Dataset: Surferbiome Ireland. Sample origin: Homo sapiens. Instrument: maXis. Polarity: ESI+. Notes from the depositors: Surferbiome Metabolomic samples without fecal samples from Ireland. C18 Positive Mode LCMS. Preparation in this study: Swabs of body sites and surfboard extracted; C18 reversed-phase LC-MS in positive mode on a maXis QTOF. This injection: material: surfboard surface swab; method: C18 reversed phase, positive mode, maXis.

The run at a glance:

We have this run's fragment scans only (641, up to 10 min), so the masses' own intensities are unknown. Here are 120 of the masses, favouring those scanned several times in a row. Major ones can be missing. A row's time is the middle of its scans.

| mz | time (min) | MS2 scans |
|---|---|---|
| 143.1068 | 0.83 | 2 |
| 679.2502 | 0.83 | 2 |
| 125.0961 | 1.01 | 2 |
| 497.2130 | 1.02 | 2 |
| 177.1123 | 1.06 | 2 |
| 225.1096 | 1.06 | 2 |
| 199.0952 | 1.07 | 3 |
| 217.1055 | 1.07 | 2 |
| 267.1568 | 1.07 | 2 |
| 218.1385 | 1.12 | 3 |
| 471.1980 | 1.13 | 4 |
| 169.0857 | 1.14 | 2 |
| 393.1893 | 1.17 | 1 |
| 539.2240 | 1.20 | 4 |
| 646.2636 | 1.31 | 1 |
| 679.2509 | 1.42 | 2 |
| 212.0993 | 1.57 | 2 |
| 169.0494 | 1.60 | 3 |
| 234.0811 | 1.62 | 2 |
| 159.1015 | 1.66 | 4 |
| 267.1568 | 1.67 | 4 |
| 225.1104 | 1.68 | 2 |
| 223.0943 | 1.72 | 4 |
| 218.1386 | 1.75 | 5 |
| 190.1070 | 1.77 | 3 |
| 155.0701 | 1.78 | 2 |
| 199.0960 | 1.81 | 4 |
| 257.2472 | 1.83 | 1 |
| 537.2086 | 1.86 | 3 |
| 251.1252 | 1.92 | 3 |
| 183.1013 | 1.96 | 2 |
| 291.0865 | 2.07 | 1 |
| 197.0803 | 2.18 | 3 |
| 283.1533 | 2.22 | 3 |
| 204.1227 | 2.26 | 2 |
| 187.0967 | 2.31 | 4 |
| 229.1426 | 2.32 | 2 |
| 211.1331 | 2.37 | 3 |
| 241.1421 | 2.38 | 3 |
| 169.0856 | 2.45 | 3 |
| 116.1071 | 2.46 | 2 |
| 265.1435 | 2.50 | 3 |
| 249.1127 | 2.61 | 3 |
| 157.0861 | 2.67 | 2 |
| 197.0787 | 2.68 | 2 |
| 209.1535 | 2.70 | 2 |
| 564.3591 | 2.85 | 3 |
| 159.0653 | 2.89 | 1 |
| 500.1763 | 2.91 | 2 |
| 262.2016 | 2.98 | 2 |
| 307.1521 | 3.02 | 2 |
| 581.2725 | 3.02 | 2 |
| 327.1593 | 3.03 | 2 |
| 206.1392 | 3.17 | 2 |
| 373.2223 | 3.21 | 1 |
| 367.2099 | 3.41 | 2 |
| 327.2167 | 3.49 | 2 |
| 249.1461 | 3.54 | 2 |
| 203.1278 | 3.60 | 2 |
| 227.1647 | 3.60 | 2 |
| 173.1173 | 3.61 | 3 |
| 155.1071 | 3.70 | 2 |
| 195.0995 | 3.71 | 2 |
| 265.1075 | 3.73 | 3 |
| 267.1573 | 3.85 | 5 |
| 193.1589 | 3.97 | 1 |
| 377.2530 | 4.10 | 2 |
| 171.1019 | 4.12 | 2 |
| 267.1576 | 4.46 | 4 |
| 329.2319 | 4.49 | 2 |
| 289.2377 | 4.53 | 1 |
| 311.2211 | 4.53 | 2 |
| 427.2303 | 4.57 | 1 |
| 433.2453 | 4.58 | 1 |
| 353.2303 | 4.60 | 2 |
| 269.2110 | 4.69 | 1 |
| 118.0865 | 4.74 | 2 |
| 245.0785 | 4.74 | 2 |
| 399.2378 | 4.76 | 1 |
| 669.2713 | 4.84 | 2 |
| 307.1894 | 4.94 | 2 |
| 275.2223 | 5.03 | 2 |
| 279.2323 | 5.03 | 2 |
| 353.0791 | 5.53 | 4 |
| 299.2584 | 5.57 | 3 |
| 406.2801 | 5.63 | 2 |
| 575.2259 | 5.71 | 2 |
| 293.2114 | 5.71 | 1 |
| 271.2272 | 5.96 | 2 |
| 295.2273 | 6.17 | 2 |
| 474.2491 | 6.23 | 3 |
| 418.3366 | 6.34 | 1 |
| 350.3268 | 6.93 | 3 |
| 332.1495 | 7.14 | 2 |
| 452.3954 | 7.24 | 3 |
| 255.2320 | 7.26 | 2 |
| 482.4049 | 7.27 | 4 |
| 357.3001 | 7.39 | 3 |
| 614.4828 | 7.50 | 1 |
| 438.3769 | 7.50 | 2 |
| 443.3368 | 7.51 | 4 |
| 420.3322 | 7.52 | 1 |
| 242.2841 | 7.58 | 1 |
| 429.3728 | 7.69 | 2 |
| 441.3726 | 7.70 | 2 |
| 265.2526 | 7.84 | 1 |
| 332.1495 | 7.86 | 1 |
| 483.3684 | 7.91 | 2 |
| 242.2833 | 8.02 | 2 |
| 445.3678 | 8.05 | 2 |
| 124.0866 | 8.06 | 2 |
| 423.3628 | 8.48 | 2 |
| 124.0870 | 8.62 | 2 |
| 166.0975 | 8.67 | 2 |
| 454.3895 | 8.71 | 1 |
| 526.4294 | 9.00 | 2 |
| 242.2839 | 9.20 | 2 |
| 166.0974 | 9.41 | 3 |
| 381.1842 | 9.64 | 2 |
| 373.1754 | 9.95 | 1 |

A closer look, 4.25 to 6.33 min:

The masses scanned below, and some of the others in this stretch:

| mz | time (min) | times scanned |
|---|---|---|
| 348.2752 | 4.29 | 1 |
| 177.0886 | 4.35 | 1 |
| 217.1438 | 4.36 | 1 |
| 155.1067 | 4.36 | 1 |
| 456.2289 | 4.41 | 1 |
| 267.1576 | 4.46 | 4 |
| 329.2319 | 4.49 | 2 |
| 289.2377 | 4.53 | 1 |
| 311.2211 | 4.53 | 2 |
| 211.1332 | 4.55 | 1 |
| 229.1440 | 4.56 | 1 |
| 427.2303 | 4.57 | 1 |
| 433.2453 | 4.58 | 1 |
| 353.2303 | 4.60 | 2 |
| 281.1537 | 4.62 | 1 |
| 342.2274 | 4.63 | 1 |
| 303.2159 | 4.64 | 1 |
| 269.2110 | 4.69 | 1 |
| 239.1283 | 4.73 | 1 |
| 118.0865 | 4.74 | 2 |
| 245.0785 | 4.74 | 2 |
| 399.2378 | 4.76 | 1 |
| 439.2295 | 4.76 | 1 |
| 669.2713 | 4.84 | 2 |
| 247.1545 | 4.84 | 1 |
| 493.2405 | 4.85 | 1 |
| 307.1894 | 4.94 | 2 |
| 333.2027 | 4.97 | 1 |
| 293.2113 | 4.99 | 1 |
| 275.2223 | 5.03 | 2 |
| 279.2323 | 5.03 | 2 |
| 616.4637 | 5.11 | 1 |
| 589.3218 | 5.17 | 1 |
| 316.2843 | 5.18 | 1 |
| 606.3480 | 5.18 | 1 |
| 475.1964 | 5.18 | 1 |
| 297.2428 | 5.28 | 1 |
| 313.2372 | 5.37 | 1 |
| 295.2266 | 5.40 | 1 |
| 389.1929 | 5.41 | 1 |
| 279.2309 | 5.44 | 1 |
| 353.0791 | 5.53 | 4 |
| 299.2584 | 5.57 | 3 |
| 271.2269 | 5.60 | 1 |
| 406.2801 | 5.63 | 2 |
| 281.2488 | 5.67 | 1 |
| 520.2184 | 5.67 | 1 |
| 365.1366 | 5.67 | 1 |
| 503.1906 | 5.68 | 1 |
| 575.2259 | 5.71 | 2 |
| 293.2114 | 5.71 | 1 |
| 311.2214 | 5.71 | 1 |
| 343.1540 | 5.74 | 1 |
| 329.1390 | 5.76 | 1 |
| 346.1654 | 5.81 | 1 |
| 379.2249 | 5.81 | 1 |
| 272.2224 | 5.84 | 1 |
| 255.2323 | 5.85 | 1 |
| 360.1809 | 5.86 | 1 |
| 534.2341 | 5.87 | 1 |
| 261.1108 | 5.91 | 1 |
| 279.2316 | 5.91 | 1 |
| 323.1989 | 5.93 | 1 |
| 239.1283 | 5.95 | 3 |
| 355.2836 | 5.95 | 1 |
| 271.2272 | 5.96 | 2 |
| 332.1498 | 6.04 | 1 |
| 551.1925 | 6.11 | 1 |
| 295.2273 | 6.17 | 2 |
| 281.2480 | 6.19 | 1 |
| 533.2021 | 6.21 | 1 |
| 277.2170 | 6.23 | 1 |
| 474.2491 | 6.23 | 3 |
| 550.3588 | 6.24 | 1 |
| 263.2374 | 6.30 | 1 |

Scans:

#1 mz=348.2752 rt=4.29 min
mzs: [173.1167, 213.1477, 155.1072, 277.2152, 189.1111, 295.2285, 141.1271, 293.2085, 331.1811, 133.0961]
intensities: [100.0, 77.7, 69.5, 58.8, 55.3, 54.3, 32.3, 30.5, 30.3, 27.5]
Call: C18H38NO5+; most likely C18H34O5 as [M+NH4]+. No structure assigned.

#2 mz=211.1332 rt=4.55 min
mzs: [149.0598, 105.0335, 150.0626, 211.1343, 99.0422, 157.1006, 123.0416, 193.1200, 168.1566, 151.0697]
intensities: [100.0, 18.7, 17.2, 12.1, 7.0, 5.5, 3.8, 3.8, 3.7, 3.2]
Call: Composition C12H19O3+; not identified further. This scan alone may not settle the call. Estimated probability 0.95.
Possible structures for C12H18O3 [M+H]+ (probability):
0.07 4-(6-hydroxyhexyl)benzene-1,2-diol, OCCCCCCc1ccc(O)c(O)c1
0.03 CC(O)CCCCc1ccc(O)c(O)c1 (in silico)
0.90 none of these
Peak formulas, by exact mass:
211.1343 C12H19O3+ precursor
157.1006 C12H13+
149.0598 C9H9O2+
105.0335 C7H5O+

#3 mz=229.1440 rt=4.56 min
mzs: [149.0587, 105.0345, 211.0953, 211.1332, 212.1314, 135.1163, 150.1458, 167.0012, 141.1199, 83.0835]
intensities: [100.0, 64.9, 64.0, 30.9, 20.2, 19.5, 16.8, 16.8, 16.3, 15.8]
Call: Precursor loses H2O to 211.1332. Fragments with one fitting formula: 135.1163 C10H15+.

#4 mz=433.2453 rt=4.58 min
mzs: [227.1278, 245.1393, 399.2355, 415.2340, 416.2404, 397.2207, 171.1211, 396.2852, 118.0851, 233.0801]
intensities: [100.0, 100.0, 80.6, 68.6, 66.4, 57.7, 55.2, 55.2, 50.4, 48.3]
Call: Ion formula probably C21H37O9+. This scan alone may not settle the call.

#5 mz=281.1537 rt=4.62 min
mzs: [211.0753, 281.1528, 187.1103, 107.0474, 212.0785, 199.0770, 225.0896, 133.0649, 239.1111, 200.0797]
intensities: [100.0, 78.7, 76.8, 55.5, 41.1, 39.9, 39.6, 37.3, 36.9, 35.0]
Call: C19H21O2+; most likely C19H20O2 as [M+H]+. No structure assigned. Much of the strong signal is not assigned to this ion.

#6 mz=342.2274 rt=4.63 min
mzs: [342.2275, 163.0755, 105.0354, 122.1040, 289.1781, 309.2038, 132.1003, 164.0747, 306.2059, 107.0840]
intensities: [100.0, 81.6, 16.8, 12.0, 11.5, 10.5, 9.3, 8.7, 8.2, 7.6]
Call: Ion formula probably C18H32NO5+. Estimated probability 0.60.
Peak formulas, by exact mass:
342.2275 C18H32NO5+ precursor
306.2059 C18H28NO3+
289.1781 C18H25O3+
163.0755 C10H11O2+

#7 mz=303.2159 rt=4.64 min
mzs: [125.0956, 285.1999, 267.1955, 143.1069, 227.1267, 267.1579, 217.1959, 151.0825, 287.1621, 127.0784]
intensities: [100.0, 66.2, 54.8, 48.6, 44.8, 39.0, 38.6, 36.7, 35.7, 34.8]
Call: Precursor loses 2 H2O to 267.1955.

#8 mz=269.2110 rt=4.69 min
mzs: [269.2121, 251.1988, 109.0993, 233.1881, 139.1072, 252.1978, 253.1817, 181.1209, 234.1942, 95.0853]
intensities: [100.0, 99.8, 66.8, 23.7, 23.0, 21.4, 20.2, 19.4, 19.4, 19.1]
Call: Composition C16H29O3+; not identified further. Much of the strong signal is not assigned to this ion.

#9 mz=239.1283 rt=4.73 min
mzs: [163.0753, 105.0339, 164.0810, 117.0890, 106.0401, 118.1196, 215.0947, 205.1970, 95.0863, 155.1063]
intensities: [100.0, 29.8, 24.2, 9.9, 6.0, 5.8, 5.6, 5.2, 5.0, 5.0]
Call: C13H19O4+; most likely C13H18O4 as [M+H]+. No structure assigned. This scan alone may not settle the call. Estimated probability 0.88.
Possible structures for C13H18O4 [M+H]+ (probability):
0.31 1-(2-hydroxypropoxy)propan-2-yl benzoate, CC(O)COCC(C)OC(=O)c1ccccc1
0.08 1-(1-hydroxypropan-2-yloxy)propan-2-yl benzoate, CC(CO)OCC(C)OC(=O)c1ccccc1
0.61 none of these
Peak formulas, by exact mass:
163.0753 C10H11O2+
155.1063 C9H15O2+
105.0339 C7H5O+
95.0863 C7H11+

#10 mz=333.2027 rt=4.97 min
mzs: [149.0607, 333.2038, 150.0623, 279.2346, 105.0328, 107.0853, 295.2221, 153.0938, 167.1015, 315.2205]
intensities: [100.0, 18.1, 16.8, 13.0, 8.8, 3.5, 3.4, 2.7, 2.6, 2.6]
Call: Ion formula probably C18H30NaO4+. Another ion of the same compound would help confirm this. Estimated probability 0.56.
Peak formulas, by exact mass:
333.2038 C18H30NaO4+ precursor
149.0607 C9H9O2+
105.0328 C7H5O+

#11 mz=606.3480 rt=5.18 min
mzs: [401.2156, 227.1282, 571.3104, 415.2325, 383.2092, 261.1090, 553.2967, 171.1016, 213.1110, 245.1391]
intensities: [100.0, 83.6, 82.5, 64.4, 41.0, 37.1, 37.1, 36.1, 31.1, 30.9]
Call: Ion formula probably C29H52NO12+. This scan alone may not settle the call.

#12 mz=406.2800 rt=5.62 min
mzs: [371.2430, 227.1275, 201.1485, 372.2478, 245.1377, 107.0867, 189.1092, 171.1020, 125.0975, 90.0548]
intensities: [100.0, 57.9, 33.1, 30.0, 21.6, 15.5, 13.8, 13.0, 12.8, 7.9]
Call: Ion formula probably C20H40NO7+. Another ion of the same compound would help confirm this. Estimated probability 0.74.
Peak formulas, by exact mass:
371.2430 C20H35O6+
245.1377 C12H21O5+
201.1485 C11H21O3+
171.1020 C9H15O3+

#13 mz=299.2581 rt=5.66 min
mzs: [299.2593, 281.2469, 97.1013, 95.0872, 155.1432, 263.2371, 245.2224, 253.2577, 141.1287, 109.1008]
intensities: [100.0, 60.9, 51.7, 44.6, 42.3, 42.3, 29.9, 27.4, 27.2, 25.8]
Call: Composition C18H35O3+; not identified further.

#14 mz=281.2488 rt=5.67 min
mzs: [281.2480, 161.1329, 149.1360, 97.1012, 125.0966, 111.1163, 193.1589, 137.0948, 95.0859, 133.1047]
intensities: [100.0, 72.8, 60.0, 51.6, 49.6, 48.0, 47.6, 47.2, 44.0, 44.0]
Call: Composition C18H33O2+; not identified further. Much of the strong signal is not assigned to this ion.

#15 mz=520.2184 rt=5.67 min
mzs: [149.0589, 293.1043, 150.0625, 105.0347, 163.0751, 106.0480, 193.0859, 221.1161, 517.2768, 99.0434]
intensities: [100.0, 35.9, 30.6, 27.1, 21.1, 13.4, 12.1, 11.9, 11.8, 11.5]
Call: Composition C26H34NO10+; not identified further. Estimated probability 0.94. Class: Benzene and substituted derivatives. This scan alone may not settle the call.
Peak formulas, by exact mass:
293.1043 C18H15NO3+•
221.1161 C13H17O3+
193.0859 C11H13O3+
163.0751 C10H11O2+
149.0589 C9H9O2+
99.0434 C5H7O2+

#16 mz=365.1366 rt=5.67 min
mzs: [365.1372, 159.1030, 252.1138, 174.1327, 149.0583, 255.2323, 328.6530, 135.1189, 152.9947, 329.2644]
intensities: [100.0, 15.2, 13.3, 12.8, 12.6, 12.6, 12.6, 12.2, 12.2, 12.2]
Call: Ion formula probably C20H22NaO5+. Another ion of the same compound would help confirm this. Much of the strong signal is not assigned to this ion.

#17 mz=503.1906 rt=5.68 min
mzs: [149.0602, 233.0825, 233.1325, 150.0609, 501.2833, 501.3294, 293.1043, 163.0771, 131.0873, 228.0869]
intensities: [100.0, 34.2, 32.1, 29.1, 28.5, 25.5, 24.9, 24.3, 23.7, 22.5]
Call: Ion formula probably C26H31O10+. This scan alone may not settle the call.

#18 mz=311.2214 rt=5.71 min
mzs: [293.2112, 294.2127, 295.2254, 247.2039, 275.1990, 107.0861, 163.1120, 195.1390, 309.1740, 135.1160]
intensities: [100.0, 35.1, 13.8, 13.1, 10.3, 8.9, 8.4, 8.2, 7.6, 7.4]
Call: C18H31O4+; most likely C18H30O4 as [M+H]+. No structure assigned. Estimated probability 0.78.
Peak formulas, by exact mass:
293.2112 C18H29O3+
275.1990 C18H27O2+
195.1390 C12H19O2+
163.1120 C11H15O+
135.1160 C10H15+
107.0861 C8H11+

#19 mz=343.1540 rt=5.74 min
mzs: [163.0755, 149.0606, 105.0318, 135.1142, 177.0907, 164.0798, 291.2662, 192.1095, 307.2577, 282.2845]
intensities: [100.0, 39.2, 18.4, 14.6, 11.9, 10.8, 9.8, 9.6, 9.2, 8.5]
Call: [M+H]+ of C20H22O5; a weak lead is Di(propylene glycol) dibenzoate, CC(COCC(C)OC(=O)c1ccccc1)OC(=O)c1ccccc1 or something close to it. Estimated probability 0.61.
Possible structures for C20H22O5 [M+H]+ (probability):
0.43 Di(propylene glycol) dibenzoate, CC(COCC(C)OC(=O)c1ccccc1)OC(=O)c1ccccc1
0.57 none of these
Peak formulas, by exact mass:
177.0907 C11H13O2+
163.0755 C10H11O2+
149.0606 C9H9O2+

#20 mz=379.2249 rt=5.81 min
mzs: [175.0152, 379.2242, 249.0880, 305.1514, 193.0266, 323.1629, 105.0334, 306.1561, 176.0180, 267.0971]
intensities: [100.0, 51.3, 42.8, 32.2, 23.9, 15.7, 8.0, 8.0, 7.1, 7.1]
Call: Precursor loses C4H8 to 323.1629.

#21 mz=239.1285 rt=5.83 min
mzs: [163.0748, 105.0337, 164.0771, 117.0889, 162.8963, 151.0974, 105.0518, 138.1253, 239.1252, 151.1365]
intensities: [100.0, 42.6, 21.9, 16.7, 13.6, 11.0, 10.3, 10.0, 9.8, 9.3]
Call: C13H19O4+; most likely C13H18O4 as [M+H]+. No structure assigned. Estimated probability 0.87. Class: Benzene and substituted derivatives.
Possible structures for C13H18O4 [M+H]+ (probability):
0.38 1-(2-hydroxypropoxy)propan-2-yl benzoate, CC(O)COCC(C)OC(=O)c1ccccc1
0.08 1-(1-hydroxypropan-2-yloxy)propan-2-yl benzoate, CC(CO)OCC(C)OC(=O)c1ccccc1
0.54 none of these
Peak formulas, by exact mass:
239.1252 C13H19O4+ precursor
163.0748 C10H11O2+
151.0974 C6H15O4+
105.0337 C7H5O+

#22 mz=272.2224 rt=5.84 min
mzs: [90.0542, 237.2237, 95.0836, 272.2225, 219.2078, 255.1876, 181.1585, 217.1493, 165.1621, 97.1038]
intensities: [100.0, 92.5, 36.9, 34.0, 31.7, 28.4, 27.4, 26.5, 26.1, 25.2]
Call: C15H30NO3+; most likely C15H29NO3 as [M+H]+. No structure assigned. Much of the strong signal is not assigned to this ion.

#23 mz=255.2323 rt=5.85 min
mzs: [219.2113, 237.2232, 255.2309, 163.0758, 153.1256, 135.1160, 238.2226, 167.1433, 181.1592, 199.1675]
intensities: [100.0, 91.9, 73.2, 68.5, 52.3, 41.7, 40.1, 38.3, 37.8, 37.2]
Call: Composition C16H31O2+; not identified further. This scan alone may not settle the call.

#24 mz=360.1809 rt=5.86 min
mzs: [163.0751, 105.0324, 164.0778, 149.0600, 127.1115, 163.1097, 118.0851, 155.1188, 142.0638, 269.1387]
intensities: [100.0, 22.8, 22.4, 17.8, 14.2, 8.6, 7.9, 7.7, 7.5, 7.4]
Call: Ion formula probably C20H26NO5+. Estimated probability 0.82.
Peak formulas, by exact mass:
269.1387 C14H21O5+
163.0751 C10H11O2+
149.0600 C9H9O2+
127.1115 C8H15O+

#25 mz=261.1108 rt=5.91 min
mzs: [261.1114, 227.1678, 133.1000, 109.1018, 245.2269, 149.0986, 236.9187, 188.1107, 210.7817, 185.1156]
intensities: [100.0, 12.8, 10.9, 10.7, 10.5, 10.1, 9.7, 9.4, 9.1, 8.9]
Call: Ion formula probably C13H18NaO4+. Another ion of the same compound would help confirm this.

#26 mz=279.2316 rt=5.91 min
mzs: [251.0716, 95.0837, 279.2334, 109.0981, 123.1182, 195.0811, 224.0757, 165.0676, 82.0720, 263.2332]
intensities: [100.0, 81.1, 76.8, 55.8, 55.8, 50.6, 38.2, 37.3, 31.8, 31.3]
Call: Ion formula probably C18H31O2+. This scan alone may not settle the call. Much of the strong signal is not assigned to this ion.

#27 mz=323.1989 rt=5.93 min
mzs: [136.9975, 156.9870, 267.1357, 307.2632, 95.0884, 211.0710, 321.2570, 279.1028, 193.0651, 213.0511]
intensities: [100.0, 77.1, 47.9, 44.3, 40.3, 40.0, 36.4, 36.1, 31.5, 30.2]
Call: Precursor loses C4H8 to 267.1357.

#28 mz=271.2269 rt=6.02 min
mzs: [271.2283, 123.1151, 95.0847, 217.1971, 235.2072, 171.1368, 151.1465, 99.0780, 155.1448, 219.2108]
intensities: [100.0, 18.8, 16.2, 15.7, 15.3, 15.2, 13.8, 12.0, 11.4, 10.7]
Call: Composition C16H31O3+; not identified further. This scan alone may not settle the call.

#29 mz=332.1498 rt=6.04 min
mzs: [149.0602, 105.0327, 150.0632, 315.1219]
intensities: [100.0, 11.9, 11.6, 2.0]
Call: Likely Diethylene glycol dibenzoate, O=C(OCCOCCOC(=O)c1ccccc1)c1ccccc1 or a close isomer (C18H18O5, [M+NH4]+). Estimated probability 0.89. Class: Benzene and substituted derivatives.
Possible structures for C18H18O5 [M+NH4]+ (probability):
0.49 Diethylene glycol dibenzoate, O=C(OCCOCCOC(=O)c1ccccc1)c1ccccc1
0.51 none of these
Peak formulas, by exact mass:
149.0602 C9H9O2+
105.0327 C7H5O+

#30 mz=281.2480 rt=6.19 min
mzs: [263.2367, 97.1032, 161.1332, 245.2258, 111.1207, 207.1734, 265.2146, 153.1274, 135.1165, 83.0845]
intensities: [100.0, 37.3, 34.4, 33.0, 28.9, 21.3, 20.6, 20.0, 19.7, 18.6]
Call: Composition C18H33O2+; not identified further.

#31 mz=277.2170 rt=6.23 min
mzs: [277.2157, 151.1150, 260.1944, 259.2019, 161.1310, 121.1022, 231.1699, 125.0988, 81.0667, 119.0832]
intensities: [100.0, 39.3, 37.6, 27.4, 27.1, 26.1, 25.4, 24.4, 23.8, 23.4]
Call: Ion formula probably C18H29O2+. Much of the strong signal is not assigned to this ion.

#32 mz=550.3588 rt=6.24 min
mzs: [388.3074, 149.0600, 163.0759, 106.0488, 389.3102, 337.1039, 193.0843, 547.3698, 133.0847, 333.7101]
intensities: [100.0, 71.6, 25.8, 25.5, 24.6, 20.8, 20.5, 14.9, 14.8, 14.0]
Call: Ion formula probably C27H52NO10+. This scan alone may not settle the call. Estimated probability 0.70.
Peak formulas, by exact mass:
388.3074 C21H42NO5+
163.0759 C10H11O2+
149.0600 C9H9O2+

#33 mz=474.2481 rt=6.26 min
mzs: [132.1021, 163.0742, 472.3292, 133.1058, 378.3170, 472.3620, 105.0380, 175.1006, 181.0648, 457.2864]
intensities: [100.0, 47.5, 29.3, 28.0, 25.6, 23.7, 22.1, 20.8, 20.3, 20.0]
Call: Ion formula probably C26H36NO7+. This scan alone may not settle the call. Much of the strong signal is not assigned to this ion.

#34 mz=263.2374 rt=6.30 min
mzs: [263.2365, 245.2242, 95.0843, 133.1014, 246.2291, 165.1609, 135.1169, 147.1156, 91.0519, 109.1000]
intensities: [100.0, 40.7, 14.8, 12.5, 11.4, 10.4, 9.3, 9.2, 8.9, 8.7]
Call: Composition C18H31O+; not identified further. This scan alone may not settle the call.

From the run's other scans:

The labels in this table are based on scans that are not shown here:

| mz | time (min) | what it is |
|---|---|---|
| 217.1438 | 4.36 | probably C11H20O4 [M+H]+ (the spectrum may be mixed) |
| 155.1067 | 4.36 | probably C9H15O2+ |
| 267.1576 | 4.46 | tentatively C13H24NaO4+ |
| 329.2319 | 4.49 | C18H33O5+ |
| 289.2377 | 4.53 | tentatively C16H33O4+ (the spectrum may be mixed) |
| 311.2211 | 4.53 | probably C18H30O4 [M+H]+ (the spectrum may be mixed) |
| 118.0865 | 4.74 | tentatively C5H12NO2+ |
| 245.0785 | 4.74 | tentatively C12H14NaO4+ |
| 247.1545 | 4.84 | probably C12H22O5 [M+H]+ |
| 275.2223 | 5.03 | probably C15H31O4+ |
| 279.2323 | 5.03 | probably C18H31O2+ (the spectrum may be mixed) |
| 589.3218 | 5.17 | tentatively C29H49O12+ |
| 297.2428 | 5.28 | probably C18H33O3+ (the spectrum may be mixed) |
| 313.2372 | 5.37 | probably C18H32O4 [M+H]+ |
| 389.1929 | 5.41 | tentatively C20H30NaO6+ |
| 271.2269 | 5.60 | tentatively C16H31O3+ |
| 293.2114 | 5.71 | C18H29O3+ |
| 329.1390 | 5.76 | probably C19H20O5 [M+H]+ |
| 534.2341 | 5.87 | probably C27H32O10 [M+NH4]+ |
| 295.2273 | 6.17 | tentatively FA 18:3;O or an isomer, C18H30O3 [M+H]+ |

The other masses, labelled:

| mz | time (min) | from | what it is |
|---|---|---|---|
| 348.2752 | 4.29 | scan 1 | probably C18H34O5 [M+NH4]+ |
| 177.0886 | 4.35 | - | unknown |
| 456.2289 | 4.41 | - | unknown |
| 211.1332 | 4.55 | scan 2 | probably C12H19O3+ |
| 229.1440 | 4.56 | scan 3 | unknown |
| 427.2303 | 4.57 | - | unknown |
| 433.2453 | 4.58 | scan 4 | tentatively C21H37O9+ |
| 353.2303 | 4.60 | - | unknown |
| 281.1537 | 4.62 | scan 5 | probably C19H20O2 [M+H]+ (the spectrum may be mixed) |
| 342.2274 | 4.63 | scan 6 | tentatively C18H32NO5+ |
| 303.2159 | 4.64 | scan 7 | unknown |
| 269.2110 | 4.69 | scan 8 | probably C16H29O3+ (the spectrum may be mixed) |
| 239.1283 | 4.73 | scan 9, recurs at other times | probably C13H18O4 [M+H]+ (perhaps background, or a peak's tail) |
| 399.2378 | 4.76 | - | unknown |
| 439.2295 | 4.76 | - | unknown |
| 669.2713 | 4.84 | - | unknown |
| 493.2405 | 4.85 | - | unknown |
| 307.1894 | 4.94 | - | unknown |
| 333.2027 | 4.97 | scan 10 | tentatively C18H30NaO4+ |
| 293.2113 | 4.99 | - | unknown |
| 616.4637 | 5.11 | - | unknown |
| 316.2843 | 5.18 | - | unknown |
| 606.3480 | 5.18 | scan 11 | tentatively C29H52NO12+ |
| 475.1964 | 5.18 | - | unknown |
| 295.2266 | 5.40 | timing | probably [M+H-H2O]+ of the molecule that gives 313.2372 (C18H32O4) |
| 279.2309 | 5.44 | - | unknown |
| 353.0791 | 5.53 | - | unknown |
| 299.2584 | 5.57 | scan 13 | probably C18H35O3+ |
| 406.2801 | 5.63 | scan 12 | tentatively C20H40NO7+ |
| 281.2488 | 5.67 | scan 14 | probably C18H33O2+ (the spectrum may be mixed) |
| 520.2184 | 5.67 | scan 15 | probably C26H34NO10+ |
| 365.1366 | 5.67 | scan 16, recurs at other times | tentatively C20H22NaO5+ (the spectrum may be mixed) (perhaps background, or a peak's tail) |
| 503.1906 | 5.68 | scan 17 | tentatively C26H31O10+ |
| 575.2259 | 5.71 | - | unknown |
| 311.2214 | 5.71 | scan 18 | probably C18H30O4 [M+H]+ |
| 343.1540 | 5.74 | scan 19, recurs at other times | tentatively Di(propylene glycol) dibenzoate or an isomer, C20H22O5 [M+H]+, usually a lab contaminant (perhaps background, or a peak's tail) |
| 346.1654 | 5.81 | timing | probably [M+NH4]+ of the molecule that gives 329.1390 (C19H20O5) |
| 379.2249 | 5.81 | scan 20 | unknown |
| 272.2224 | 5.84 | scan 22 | probably C15H29NO3 [M+H]+ (the spectrum may be mixed) |
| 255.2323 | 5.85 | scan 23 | probably C16H31O2+ |
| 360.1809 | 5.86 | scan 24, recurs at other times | tentatively C20H26NO5+ (perhaps background, or a peak's tail) |
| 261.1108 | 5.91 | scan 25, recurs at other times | tentatively C13H18NaO4+ (perhaps background, or a peak's tail) |
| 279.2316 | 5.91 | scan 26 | tentatively C18H31O2+ (the spectrum may be mixed) |
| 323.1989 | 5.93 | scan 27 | unknown |
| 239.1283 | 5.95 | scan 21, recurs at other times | probably C13H18O4 [M+H]+ (perhaps background, or a peak's tail) |
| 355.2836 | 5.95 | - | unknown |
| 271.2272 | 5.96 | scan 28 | probably C16H31O3+ |
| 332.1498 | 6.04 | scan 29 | likely Diethylene glycol dibenzoate or an isomer, C18H18O5 [M+NH4]+, usually a lab contaminant |
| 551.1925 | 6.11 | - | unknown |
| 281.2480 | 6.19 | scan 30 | probably C18H33O2+ |
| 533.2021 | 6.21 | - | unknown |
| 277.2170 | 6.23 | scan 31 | tentatively C18H29O2+ (the spectrum may be mixed) |
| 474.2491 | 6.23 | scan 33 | tentatively C26H36NO7+ (the spectrum may be mixed) |
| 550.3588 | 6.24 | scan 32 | tentatively C27H52NO10+ |
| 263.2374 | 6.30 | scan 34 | probably C18H31O+ |

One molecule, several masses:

- At 5.37 min, 2 masses probably come from one molecule, C18H32O4: 313.2372 [M+H]+ and 295.2266 [M+H-H2O]+.
- At 5.76 min, 2 masses probably come from one molecule, C19H20O5: 329.1390 [M+H]+ and 346.1654 [M+NH4]+.